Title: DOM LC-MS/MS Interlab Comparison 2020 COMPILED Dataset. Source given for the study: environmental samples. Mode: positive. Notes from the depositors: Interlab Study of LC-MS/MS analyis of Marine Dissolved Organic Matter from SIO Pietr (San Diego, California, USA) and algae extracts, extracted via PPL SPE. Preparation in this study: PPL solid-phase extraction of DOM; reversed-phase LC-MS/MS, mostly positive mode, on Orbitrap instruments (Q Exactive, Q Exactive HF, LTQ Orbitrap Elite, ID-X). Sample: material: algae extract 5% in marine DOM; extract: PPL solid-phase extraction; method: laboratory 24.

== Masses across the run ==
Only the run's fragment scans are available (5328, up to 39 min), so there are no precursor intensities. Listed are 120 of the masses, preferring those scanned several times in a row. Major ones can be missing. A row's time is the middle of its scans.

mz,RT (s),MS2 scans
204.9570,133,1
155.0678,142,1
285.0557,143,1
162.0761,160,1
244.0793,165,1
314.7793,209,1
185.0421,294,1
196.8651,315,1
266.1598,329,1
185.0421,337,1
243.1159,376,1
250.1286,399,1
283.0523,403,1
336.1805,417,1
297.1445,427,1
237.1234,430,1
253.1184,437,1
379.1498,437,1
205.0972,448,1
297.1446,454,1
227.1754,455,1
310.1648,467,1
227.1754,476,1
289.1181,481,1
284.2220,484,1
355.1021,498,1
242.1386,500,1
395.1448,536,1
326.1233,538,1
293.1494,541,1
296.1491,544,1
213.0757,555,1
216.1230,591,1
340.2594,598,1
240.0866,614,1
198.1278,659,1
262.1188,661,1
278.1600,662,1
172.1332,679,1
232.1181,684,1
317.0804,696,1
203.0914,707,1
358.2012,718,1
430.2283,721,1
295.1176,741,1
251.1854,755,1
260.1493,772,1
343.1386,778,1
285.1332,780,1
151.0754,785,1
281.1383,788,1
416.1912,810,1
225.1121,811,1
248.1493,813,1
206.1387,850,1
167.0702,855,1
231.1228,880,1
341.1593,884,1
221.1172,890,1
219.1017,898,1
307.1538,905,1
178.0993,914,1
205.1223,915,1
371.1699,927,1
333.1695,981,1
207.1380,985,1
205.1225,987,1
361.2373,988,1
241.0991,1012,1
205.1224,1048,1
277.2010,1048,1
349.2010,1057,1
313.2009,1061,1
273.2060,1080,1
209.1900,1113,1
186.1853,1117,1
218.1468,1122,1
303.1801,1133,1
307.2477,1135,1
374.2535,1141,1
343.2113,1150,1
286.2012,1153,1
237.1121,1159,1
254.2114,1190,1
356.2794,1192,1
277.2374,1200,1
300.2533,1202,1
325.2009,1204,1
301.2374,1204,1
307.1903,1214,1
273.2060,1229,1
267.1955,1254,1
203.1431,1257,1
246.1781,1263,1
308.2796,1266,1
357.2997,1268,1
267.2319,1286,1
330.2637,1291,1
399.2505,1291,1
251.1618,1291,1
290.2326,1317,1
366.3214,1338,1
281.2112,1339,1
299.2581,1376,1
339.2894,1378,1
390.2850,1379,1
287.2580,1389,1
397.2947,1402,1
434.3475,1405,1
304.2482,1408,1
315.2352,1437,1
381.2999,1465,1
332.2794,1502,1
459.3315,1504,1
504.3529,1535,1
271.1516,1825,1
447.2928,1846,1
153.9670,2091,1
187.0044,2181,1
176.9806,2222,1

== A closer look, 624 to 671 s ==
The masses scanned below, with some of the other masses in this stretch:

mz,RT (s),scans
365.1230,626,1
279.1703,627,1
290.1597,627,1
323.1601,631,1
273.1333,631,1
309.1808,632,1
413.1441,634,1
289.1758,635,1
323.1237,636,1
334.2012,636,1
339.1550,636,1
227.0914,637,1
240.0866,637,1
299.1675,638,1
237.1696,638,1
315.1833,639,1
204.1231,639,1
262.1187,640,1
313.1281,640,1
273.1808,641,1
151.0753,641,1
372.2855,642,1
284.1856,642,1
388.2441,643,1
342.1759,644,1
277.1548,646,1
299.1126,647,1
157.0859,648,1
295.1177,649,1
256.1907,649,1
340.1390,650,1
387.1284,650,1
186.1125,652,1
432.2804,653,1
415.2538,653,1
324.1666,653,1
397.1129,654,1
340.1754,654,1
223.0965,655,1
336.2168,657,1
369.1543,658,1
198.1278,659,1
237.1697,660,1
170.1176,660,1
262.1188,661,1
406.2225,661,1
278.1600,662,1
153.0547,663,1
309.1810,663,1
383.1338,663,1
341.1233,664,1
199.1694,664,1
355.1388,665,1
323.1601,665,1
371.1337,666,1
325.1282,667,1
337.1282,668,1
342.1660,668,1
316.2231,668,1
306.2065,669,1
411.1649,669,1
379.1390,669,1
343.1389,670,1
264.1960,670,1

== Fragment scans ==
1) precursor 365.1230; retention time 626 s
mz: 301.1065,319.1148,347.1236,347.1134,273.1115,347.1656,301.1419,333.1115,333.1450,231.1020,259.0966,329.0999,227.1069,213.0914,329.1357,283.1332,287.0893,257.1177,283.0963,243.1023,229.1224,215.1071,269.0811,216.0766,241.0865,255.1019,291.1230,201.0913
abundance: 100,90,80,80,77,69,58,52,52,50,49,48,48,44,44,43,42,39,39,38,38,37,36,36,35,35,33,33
C18H21O8+; most likely C18H20O8 as [M+H]+. No structure assigned. Confidence 0.83.
Peak assignments:
- 347.1134: C18H19O7+
- 301.1065: C17H17O5+
- 291.1230: C16H19O5+
- 283.0963: C17H15O4+
- 273.1115: C16H17O4+
- 269.0811: C16H13O4+
- 259.0966: C15H15O4+
- 257.1177: C16H17O3+
- 255.1019: C16H15O3+
- 243.1023: C15H15O3+
- 241.0865: C15H13O3+
- 231.1020: C14H15O3+
- 229.1224: C15H17O2+
- 227.1069: C15H15O2+
- 215.1071: C14H15O2+
- 213.0914: C14H13O2+
- 201.0913: C13H13O2+

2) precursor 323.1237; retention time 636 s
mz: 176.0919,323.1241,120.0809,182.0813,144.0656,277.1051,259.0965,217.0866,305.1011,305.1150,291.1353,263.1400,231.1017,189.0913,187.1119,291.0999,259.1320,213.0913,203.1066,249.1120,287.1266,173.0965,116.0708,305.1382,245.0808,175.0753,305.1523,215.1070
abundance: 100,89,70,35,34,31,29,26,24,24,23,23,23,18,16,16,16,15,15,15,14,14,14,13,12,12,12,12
Best ion formula, uncertain: C15H19N2O6+. The call may need more than this one scan. Confidence 0.71.
Peak assignments:
- 323.1241: C15H19N2O6+ (precursor)
- 249.1120: C14H17O4+
- 245.0808: C14H13O4+
- 231.1017: C14H15O3+
- 217.0866: C13H13O3+
- 215.1070: C14H15O2+
- 213.0913: C14H13O2+
- 203.1066: C13H15O2+
- 189.0913: C12H13O2+
- 187.1119: C13H15O+
- 182.0813: C9H12NO3+
- 176.0919: C7H14NO4+
- 175.0753: C11H11O2+
- 173.0965: C12H13O+
- 144.0656: C6H10NO3+
- 120.0809: C8H10N+
- 116.0708: C5H10NO2+

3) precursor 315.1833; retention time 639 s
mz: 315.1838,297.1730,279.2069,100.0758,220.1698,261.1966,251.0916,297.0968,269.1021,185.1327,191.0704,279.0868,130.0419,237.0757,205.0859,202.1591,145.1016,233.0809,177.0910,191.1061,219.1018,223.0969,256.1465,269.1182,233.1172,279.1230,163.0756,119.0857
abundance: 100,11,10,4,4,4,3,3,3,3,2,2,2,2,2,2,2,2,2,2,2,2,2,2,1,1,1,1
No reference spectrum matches. Tentative formulas, best first: C16H28ClN2O2+, score 0.09. Neutral losses: H2O to 297.1730, HCl to 279.2069. Low-mass fragments fit 145.1016 C11H13+, 119.0857 C9H11+, 100.0758 C5H10NO+.

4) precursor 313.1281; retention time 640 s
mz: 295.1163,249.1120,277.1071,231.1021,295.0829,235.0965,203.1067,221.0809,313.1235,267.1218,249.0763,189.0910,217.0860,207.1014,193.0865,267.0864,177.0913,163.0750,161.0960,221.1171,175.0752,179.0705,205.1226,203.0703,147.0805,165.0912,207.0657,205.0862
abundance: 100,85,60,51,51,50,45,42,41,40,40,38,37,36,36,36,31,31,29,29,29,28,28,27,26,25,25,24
C15H21O7+; most likely C15H20O7 as [M+H]+. No structure assigned. Confidence 0.94.
Peak assignments:
- 277.1071: C15H17O5+
- 267.0864: C13H15O6+
- 249.1120: C14H17O4+
- 249.0763: C13H13O5+
- 235.0965: C13H15O4+
- 231.1021: C14H15O3+
- 221.1171: C13H17O3+
- 221.0809: C12H13O4+
- 217.0860: C13H13O3+
- 207.1014: C12H15O3+
- 207.0657: C11H11O4+
- 205.1226: C13H17O2+
- 205.0862: C12H13O3+
- 203.1067: C13H15O2+
- 203.0703: C12H11O3+
- 193.0865: C11H13O3+
- 189.0910: C12H13O2+
- 179.0705: C10H11O3+
- 177.0913: C11H13O2+
- 175.0752: C11H11O2+
- 165.0912: C10H13O2+
- 163.0750: C10H11O2+
- 161.0960: C11H13O+
- 147.0805: C10H11O+

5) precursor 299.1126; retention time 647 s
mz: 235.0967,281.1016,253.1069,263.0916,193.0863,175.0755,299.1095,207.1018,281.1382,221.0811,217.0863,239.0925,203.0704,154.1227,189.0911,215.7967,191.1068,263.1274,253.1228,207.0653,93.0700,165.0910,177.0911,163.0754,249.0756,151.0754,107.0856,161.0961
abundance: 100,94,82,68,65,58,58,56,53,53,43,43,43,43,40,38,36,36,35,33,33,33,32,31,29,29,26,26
C14H19O7+; most likely C14H18O7 as [M+H]+. No structure assigned. Confidence 0.85.
Peak assignments:
- 299.1095: C14H19O7+ (precursor)
- 281.1016: C14H17O6+
- 263.0916: C14H15O5+
- 253.1069: C13H17O5+
- 249.0756: C13H13O5+
- 239.0925: C12H15O5+
- 235.0967: C13H15O4+
- 221.0811: C12H13O4+
- 217.0863: C13H13O3+
- 207.1018: C12H15O3+
- 207.0653: C11H11O4+
- 203.0704: C12H11O3+
- 193.0863: C11H13O3+
- 191.1068: C12H15O2+
- 189.0911: C12H13O2+
- 177.0911: C11H13O2+
- 175.0755: C11H11O2+
- 165.0910: C10H13O2+
- 163.0754: C10H11O2+
- 161.0961: C11H13O+
- 151.0754: C9H11O2+
- 107.0856: C8H11+
- 93.0700: C7H9+

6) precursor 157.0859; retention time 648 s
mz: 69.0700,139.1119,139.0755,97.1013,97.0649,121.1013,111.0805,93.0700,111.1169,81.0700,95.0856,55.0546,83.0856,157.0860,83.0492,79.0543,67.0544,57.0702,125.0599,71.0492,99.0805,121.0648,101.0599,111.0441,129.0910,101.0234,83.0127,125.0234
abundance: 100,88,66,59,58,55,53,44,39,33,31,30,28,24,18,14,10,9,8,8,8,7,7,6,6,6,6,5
C8H13O3+; most likely C8H12O3 as [M+H]+. No structure assigned. Confidence 0.76.
Peak assignments:
- 157.0860: C8H13O3+ (precursor)
- 139.0755: C8H11O2+
- 129.0910: C7H13O2+
- 125.0599: C7H9O2+
- 121.0648: C8H9O+
- 111.0805: C7H11O+
- 111.0441: C6H7O2+
- 101.0599: C5H9O2+
- 101.0234: C4H5O3+
- 99.0805: C6H11O+
- 97.0649: C6H9O+
- 95.0856: C7H11+
- 93.0700: C7H9+
- 83.0856: C6H11+
- 83.0492: C5H7O+
- 83.0127: C4H3O2+
- 81.0700: C6H9+
- 79.0543: C6H7+
- 71.0492: C4H7O+
- 69.0700: C5H9+
- 67.0544: C5H7+
- 57.0702: C4H9+
- 55.0546: C4H7+

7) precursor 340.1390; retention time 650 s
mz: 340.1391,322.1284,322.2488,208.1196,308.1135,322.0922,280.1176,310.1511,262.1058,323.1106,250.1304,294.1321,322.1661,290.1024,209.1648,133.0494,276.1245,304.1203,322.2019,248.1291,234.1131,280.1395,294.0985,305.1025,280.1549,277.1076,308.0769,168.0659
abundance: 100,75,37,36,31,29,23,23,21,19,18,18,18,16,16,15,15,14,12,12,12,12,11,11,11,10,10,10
Composition C16H22NO7+; not identified further. A better scan would help confirm this.

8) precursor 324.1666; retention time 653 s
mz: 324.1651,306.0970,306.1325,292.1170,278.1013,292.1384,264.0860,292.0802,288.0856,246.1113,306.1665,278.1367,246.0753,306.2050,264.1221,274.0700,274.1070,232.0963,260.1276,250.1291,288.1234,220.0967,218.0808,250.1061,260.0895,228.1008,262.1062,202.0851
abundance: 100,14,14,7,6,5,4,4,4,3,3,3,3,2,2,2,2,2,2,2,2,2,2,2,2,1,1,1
Likely metal adduct ion. Confidence 0.64.

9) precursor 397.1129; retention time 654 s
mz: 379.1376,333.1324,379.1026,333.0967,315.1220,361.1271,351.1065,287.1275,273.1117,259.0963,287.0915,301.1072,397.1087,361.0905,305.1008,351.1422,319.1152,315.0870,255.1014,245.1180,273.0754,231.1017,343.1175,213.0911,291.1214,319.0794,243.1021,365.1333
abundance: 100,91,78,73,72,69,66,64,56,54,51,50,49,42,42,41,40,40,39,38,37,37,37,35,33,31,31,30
C18H21O10+; most likely C18H20O10 as [M+H]+. No structure assigned. Confidence 0.89.
Peak assignments:
- 397.1087: C18H21O10+ (precursor)
- 379.1026: C18H19O9+
- 333.0967: C17H17O7+
- 315.0870: C17H15O6+
- 301.1072: C17H17O5+
- 287.0915: C16H15O5+
- 273.1117: C16H17O4+
- 273.0754: C15H13O5+
- 259.0963: C15H15O4+
- 255.1014: C16H15O3+
- 245.1180: C15H17O3+
- 243.1021: C15H15O3+
- 231.1017: C14H15O3+
- 213.0911: C14H13O2+

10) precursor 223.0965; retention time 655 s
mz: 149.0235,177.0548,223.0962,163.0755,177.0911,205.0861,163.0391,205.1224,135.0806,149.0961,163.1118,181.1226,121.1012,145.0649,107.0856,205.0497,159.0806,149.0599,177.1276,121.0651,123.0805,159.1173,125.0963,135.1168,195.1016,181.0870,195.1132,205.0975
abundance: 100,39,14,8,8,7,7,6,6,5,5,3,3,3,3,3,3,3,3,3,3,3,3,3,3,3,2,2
Tentatively Diethyl phthalate, CCOC(=O)c1ccccc1C(=O)OCC or a related isomer (C12H14O4, [M+H]+). Confidence 0.59.
Peak assignments:
- 223.0962: C12H15O4+ (precursor)
- 205.0861: C12H13O3+
- 177.0911: C11H13O2+
- 177.0548: C10H9O3+
- 163.0755: C10H11O2+
- 163.0391: C9H7O3+
- 149.0961: C10H13O+
- 149.0235: C8H5O3+
- 135.0806: C9H11O+
Structure candidates for C12H14O4 [M+H]+, most likely first:
- 0.23 Diethyl phthalate, CCOC(=O)c1ccccc1C(=O)OCC
- 0.77 something else

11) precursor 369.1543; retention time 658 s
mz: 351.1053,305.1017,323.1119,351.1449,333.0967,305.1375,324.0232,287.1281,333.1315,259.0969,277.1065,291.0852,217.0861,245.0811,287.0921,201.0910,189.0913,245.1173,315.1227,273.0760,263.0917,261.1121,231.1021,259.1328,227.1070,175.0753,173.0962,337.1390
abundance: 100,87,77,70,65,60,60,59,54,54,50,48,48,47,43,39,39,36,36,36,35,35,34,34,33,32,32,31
C18H25O8+; most likely C18H24O8 as [M+H]+. No structure assigned. Confidence 0.96.
Peak assignments:
- 351.1449: C18H23O7+
- 323.1119: C16H19O7+
- 315.1227: C18H19O5+
- 305.1017: C16H17O6+
- 287.1281: C17H19O4+
- 287.0921: C16H15O5+
- 277.1065: C15H17O5+
- 273.0760: C15H13O5+
- 263.0917: C14H15O5+
- 261.1121: C15H17O4+
- 259.1328: C16H19O3+
- 259.0969: C15H15O4+
- 245.1173: C15H17O3+
- 231.1021: C14H15O3+
- 227.1070: C15H15O2+
- 217.0861: C13H13O3+
- 201.0910: C13H13O2+
- 189.0913: C12H13O2+
- 175.0753: C11H11O2+
- 173.0962: C12H13O+

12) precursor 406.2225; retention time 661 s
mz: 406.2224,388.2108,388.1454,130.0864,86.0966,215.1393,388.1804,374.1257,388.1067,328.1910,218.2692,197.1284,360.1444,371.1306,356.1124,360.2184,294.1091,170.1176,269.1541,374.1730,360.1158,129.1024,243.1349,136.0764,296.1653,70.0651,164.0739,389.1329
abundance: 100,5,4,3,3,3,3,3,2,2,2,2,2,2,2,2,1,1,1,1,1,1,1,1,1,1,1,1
C22H32NO6+; most likely C22H31NO6 as [M+H]+. No structure assigned.

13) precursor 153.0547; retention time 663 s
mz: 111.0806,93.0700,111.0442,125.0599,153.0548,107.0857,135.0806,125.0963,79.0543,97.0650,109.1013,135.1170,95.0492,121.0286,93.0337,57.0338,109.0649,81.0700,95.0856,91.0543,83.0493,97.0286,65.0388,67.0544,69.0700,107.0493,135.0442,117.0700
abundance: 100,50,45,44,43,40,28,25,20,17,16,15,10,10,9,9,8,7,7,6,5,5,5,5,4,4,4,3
Composition C8H9O3+; not identified further.

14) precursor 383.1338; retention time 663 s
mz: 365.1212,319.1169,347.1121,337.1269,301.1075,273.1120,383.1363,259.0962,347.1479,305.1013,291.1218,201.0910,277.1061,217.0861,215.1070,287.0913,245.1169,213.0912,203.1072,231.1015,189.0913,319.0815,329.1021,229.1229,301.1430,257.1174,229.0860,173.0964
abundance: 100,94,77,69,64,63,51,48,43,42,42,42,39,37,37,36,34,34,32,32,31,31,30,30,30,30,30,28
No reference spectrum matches. No confident formula. Neutral losses: 2 H2O to 347.1121, 3 H2O to 329.1021, CH2O2 + H2O to 319.1169.

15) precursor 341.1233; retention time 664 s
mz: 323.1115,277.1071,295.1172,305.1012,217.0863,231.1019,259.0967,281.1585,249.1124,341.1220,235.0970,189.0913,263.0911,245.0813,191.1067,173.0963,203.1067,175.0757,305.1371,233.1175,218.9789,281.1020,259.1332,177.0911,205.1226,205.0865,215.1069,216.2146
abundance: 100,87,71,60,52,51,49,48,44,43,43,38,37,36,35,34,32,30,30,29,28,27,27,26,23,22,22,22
C16H21O8+; most likely C16H20O8 as [M+H]+. No structure assigned. Confidence 0.89.
Peak assignments:
- 341.1220: C16H21O8+ (precursor)
- 295.1172: C15H19O6+
- 281.1020: C14H17O6+
- 277.1071: C15H17O5+
- 263.0911: C14H15O5+
- 259.0967: C15H15O4+
- 249.1124: C14H17O4+
- 245.0813: C14H13O4+
- 235.0970: C13H15O4+
- 233.1175: C14H17O3+
- 231.1019: C14H15O3+
- 217.0863: C13H13O3+
- 215.1069: C14H15O2+
- 205.1226: C13H17O2+
- 205.0865: C12H13O3+
- 203.1067: C13H15O2+
- 191.1067: C12H15O2+
- 189.0913: C12H13O2+
- 177.0911: C11H13O2+
- 175.0757: C11H11O2+
- 173.0963: C12H13O+

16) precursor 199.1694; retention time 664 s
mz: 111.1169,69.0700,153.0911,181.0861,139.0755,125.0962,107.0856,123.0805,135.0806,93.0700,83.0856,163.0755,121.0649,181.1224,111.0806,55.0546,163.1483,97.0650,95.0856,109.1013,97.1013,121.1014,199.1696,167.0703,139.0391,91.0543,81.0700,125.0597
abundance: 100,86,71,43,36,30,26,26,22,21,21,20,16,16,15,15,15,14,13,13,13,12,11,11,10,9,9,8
Tentatively 5-Dodecanolide, CCCCCCCC1CCCC(=O)O1 or a related isomer (C12H22O2, [M+H]+). Confidence 0.52.
Peak assignments:
- 199.1696: C12H23O2+ (precursor)
- 163.1483: C12H19+
- 125.0962: C8H13O+
- 121.1014: C9H13+
- 111.1169: C8H15+
- 111.0806: C7H11O+
- 109.1013: C8H13+
- 107.0856: C8H11+
- 97.1013: C7H13+
- 97.0650: C6H9O+
- 95.0856: C7H11+
- 93.0700: C7H9+
- 91.0543: C7H7+
- 83.0856: C6H11+
- 81.0700: C6H9+
- 69.0700: C5H9+
- 55.0546: C4H7+
Structure candidates for C12H22O2 [M+H]+, most likely first:
- 0.32 5-Dodecanolide, CCCCCCCC1CCCC(=O)O1
- 0.68 something else

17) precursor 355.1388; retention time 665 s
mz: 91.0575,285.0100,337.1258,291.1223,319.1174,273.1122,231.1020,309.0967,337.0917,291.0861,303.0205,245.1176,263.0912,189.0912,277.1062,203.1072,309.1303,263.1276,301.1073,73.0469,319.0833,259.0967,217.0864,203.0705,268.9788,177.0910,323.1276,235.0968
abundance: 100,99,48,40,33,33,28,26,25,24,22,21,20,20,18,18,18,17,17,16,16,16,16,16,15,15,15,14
C17H23O8+; most likely C17H22O8 as [M+H]+. No structure assigned. Confidence 0.95.
Peak assignments:
- 319.1174: C17H19O6+
- 309.0967: C15H17O7+
- 301.1073: C17H17O5+
- 291.1223: C16H19O5+
- 291.0861: C15H15O6+
- 273.1122: C16H17O4+
- 263.1276: C15H19O4+
- 263.0912: C14H15O5+
- 259.0967: C15H15O4+
- 245.1176: C15H17O3+
- 235.0968: C13H15O4+
- 231.1020: C14H15O3+
- 217.0864: C13H13O3+
- 203.1072: C13H15O2+
- 203.0705: C12H11O3+
- 189.0912: C12H13O2+
- 177.0910: C11H13O2+

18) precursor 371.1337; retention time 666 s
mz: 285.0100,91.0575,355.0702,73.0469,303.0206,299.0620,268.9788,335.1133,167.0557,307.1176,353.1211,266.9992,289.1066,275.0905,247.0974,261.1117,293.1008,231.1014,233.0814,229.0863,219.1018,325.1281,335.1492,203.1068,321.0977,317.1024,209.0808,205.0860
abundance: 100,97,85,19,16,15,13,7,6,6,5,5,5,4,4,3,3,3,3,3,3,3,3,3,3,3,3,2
Likely siloxane background ion. Confidence 0.95.

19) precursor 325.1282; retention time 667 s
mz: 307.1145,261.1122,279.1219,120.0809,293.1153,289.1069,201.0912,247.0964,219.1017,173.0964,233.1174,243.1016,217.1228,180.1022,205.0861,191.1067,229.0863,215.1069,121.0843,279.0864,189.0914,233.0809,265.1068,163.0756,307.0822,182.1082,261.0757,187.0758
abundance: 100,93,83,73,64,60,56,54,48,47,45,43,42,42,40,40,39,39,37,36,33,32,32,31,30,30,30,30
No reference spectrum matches. No confident formula. Neutral losses: 2 H2O to 289.1069, CH2O2 to 279.1219, C2H6O to 279.0864, CH2O2 + H2O to 261.1122. Low-mass fragments fit 120.0809 C8H10N+. Often a marker: 120.0809 (phenylalanine immonium); isomers are possible.

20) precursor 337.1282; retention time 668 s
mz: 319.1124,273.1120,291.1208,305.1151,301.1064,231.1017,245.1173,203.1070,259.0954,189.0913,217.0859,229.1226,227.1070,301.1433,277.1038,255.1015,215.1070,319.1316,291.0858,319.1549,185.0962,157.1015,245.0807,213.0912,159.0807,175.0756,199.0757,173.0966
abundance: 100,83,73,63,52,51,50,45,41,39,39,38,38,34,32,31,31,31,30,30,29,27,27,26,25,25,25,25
Composition C17H21O7+; not identified further. Confidence 0.99.
Peak assignments:
- 301.1064: C17H17O5+
- 291.0858: C15H15O6+
- 273.1120: C16H17O4+
- 255.1015: C16H15O3+
- 245.1173: C15H17O3+
- 245.0807: C14H13O4+
- 231.1017: C14H15O3+
- 229.1226: C15H17O2+
- 227.1070: C15H15O2+
- 217.0859: C13H13O3+
- 215.1070: C14H15O2+
- 213.0912: C14H13O2+
- 203.1070: C13H15O2+
- 199.0757: C13H11O2+
- 189.0913: C12H13O2+
- 185.0962: C13H13O+
- 175.0756: C11H11O2+
- 173.0966: C12H13O+
- 159.0807: C11H11O+
- 157.1015: C12H13+

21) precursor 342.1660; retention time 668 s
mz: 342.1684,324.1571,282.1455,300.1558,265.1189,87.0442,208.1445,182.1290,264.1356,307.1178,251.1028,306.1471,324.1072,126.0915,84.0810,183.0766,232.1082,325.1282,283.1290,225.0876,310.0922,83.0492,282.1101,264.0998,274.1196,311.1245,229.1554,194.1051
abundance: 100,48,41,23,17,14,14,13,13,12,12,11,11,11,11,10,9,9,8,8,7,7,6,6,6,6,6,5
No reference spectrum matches. No confident formula. Neutral losses: CH5N to 311.1245, C2H2O to 300.1558, C2H4O2 to 282.1455, C3H9NO2 to 251.1028. Low-mass fragments fit 126.0915 C7H12NO+, 87.0442 C4H7O2+, 84.0810 C5H10N+, 83.0492 C5H7O+. Often a marker: 84.0810 (lysine or pipecolate immonium); isomers are possible.

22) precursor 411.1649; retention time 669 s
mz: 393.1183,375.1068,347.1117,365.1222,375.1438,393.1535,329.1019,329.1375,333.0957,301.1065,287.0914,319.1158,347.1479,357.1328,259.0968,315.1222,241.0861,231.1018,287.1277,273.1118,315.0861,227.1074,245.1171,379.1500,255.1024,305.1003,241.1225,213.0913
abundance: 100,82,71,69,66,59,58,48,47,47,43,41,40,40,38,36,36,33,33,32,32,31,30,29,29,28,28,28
C20H27O9+; most likely C20H26O9 as [M+H]+. No structure assigned. Confidence 0.88.
Peak assignments:
- 375.1438: C20H23O7+
- 357.1328: C20H21O6+
- 329.1019: C18H17O6+
- 315.1222: C18H19O5+
- 315.0861: C17H15O6+
- 301.1065: C17H17O5+
- 287.1277: C17H19O4+
- 273.1118: C16H17O4+
- 259.0968: C15H15O4+
- 245.1171: C15H17O3+
- 241.1225: C16H17O2+
- 231.1018: C14H15O3+
- 227.1074: C15H15O2+
- 213.0913: C14H13O2+

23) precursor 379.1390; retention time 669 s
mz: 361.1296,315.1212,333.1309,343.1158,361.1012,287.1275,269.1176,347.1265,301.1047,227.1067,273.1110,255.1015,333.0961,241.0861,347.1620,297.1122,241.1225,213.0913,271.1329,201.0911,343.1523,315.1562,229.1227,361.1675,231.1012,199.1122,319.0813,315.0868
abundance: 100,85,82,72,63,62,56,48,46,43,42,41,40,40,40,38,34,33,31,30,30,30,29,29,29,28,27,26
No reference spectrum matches. No confident formula. Neutral losses: H2O to 361.1296.

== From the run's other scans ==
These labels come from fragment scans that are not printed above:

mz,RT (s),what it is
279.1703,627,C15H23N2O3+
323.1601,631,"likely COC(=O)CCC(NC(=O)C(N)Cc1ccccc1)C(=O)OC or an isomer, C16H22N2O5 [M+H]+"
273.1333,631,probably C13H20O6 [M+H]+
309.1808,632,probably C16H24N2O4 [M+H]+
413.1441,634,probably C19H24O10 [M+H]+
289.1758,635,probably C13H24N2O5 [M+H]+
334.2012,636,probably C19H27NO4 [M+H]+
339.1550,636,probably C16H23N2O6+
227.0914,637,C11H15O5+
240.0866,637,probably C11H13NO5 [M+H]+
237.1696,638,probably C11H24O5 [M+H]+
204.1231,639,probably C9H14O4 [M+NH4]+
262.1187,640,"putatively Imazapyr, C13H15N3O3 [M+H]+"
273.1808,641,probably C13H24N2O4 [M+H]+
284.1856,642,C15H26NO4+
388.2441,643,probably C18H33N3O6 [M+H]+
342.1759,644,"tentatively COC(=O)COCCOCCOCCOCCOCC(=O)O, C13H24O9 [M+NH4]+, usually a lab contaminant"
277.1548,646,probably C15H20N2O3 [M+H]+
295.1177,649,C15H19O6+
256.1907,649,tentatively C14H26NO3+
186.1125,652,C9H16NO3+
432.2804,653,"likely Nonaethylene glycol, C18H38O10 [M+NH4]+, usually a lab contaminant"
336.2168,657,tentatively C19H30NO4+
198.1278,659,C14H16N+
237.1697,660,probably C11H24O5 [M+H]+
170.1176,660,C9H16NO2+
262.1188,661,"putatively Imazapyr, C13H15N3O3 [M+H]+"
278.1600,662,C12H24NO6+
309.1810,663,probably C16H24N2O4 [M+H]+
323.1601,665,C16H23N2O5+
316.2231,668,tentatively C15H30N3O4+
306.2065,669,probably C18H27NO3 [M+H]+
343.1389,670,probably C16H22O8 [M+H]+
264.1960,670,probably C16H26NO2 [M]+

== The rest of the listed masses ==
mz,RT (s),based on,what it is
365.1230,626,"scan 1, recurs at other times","probably C18H20O8 [M+H]+ (perhaps background, or a peak's tail)"
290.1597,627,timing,probably [M+NH4]+ of the molecule that gives 273.1333 (C13H20O6)
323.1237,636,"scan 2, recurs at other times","tentatively C15H19N2O6+ (perhaps background, or a peak's tail)"
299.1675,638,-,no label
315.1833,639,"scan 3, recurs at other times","no label (perhaps background, or a peak's tail)"
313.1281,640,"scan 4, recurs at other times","probably C15H20O7 [M+H]+ (perhaps background, or a peak's tail)"
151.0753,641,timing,probably [M+H-2H2O]+ of the molecule that gives 204.1231 (C9H14O4)
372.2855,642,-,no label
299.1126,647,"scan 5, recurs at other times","probably C14H18O7 [M+H]+ (perhaps background, or a peak's tail)"
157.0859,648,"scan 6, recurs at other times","probably C8H12O3 [M+H]+ (perhaps background, or a peak's tail)"
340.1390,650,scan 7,probably C16H22NO7+
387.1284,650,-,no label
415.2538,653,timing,"probably [M+H]+ of the molecule that gives 432.2804 (likely Nonaethylene glycol), usually a lab contaminant"
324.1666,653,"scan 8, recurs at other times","probably a metal adduct ion (perhaps background, or a peak's tail)"
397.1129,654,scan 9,probably C18H20O10 [M+H]+
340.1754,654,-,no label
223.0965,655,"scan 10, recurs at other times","tentatively Diethyl phthalate or an isomer, C12H14O4 [M+H]+, usually a lab contaminant (perhaps background, or a peak's tail)"
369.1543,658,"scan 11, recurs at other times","probably C18H24O8 [M+H]+ (perhaps background, or a peak's tail)"
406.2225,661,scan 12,probably C22H31NO6 [M+H]+
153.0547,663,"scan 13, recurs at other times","probably C8H9O3+ (perhaps background, or a peak's tail)"
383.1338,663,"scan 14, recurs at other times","no label (perhaps background, or a peak's tail)"
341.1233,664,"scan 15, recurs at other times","probably C16H20O8 [M+H]+ (perhaps background, or a peak's tail)"
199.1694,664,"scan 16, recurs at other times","tentatively 5-Dodecanolide or an isomer, C12H22O2 [M+H]+ (perhaps background, or a peak's tail)"
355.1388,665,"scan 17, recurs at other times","probably C17H22O8 [M+H]+ (perhaps background, or a peak's tail)"
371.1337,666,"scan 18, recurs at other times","probably a siloxane background ion (perhaps background, or a peak's tail)"
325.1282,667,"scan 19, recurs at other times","no label (perhaps background, or a peak's tail)"
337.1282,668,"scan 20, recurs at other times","C17H21O7+ (perhaps background, or a peak's tail)"
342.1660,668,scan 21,no label
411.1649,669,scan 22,probably C20H26O9 [M+H]+
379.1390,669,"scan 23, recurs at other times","no label (perhaps background, or a peak's tail)"

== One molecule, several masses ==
- At 631 s, 2 masses probably come from one molecule, C13H20O6: 273.1333 [M+H]+ and 290.1597 [M+NH4]+.
- At 639 s, 2 masses probably come from one molecule, C9H14O4: 204.1231 [M+NH4]+ and 151.0753 [M+H-2H2O]+.
- At 653 s, 2 masses probably come from one molecule, likely Nonaethylene glycol (C18H38O10), usually a lab contaminant: 432.2804 [M+NH4]+ and 415.2538 [M+H]+.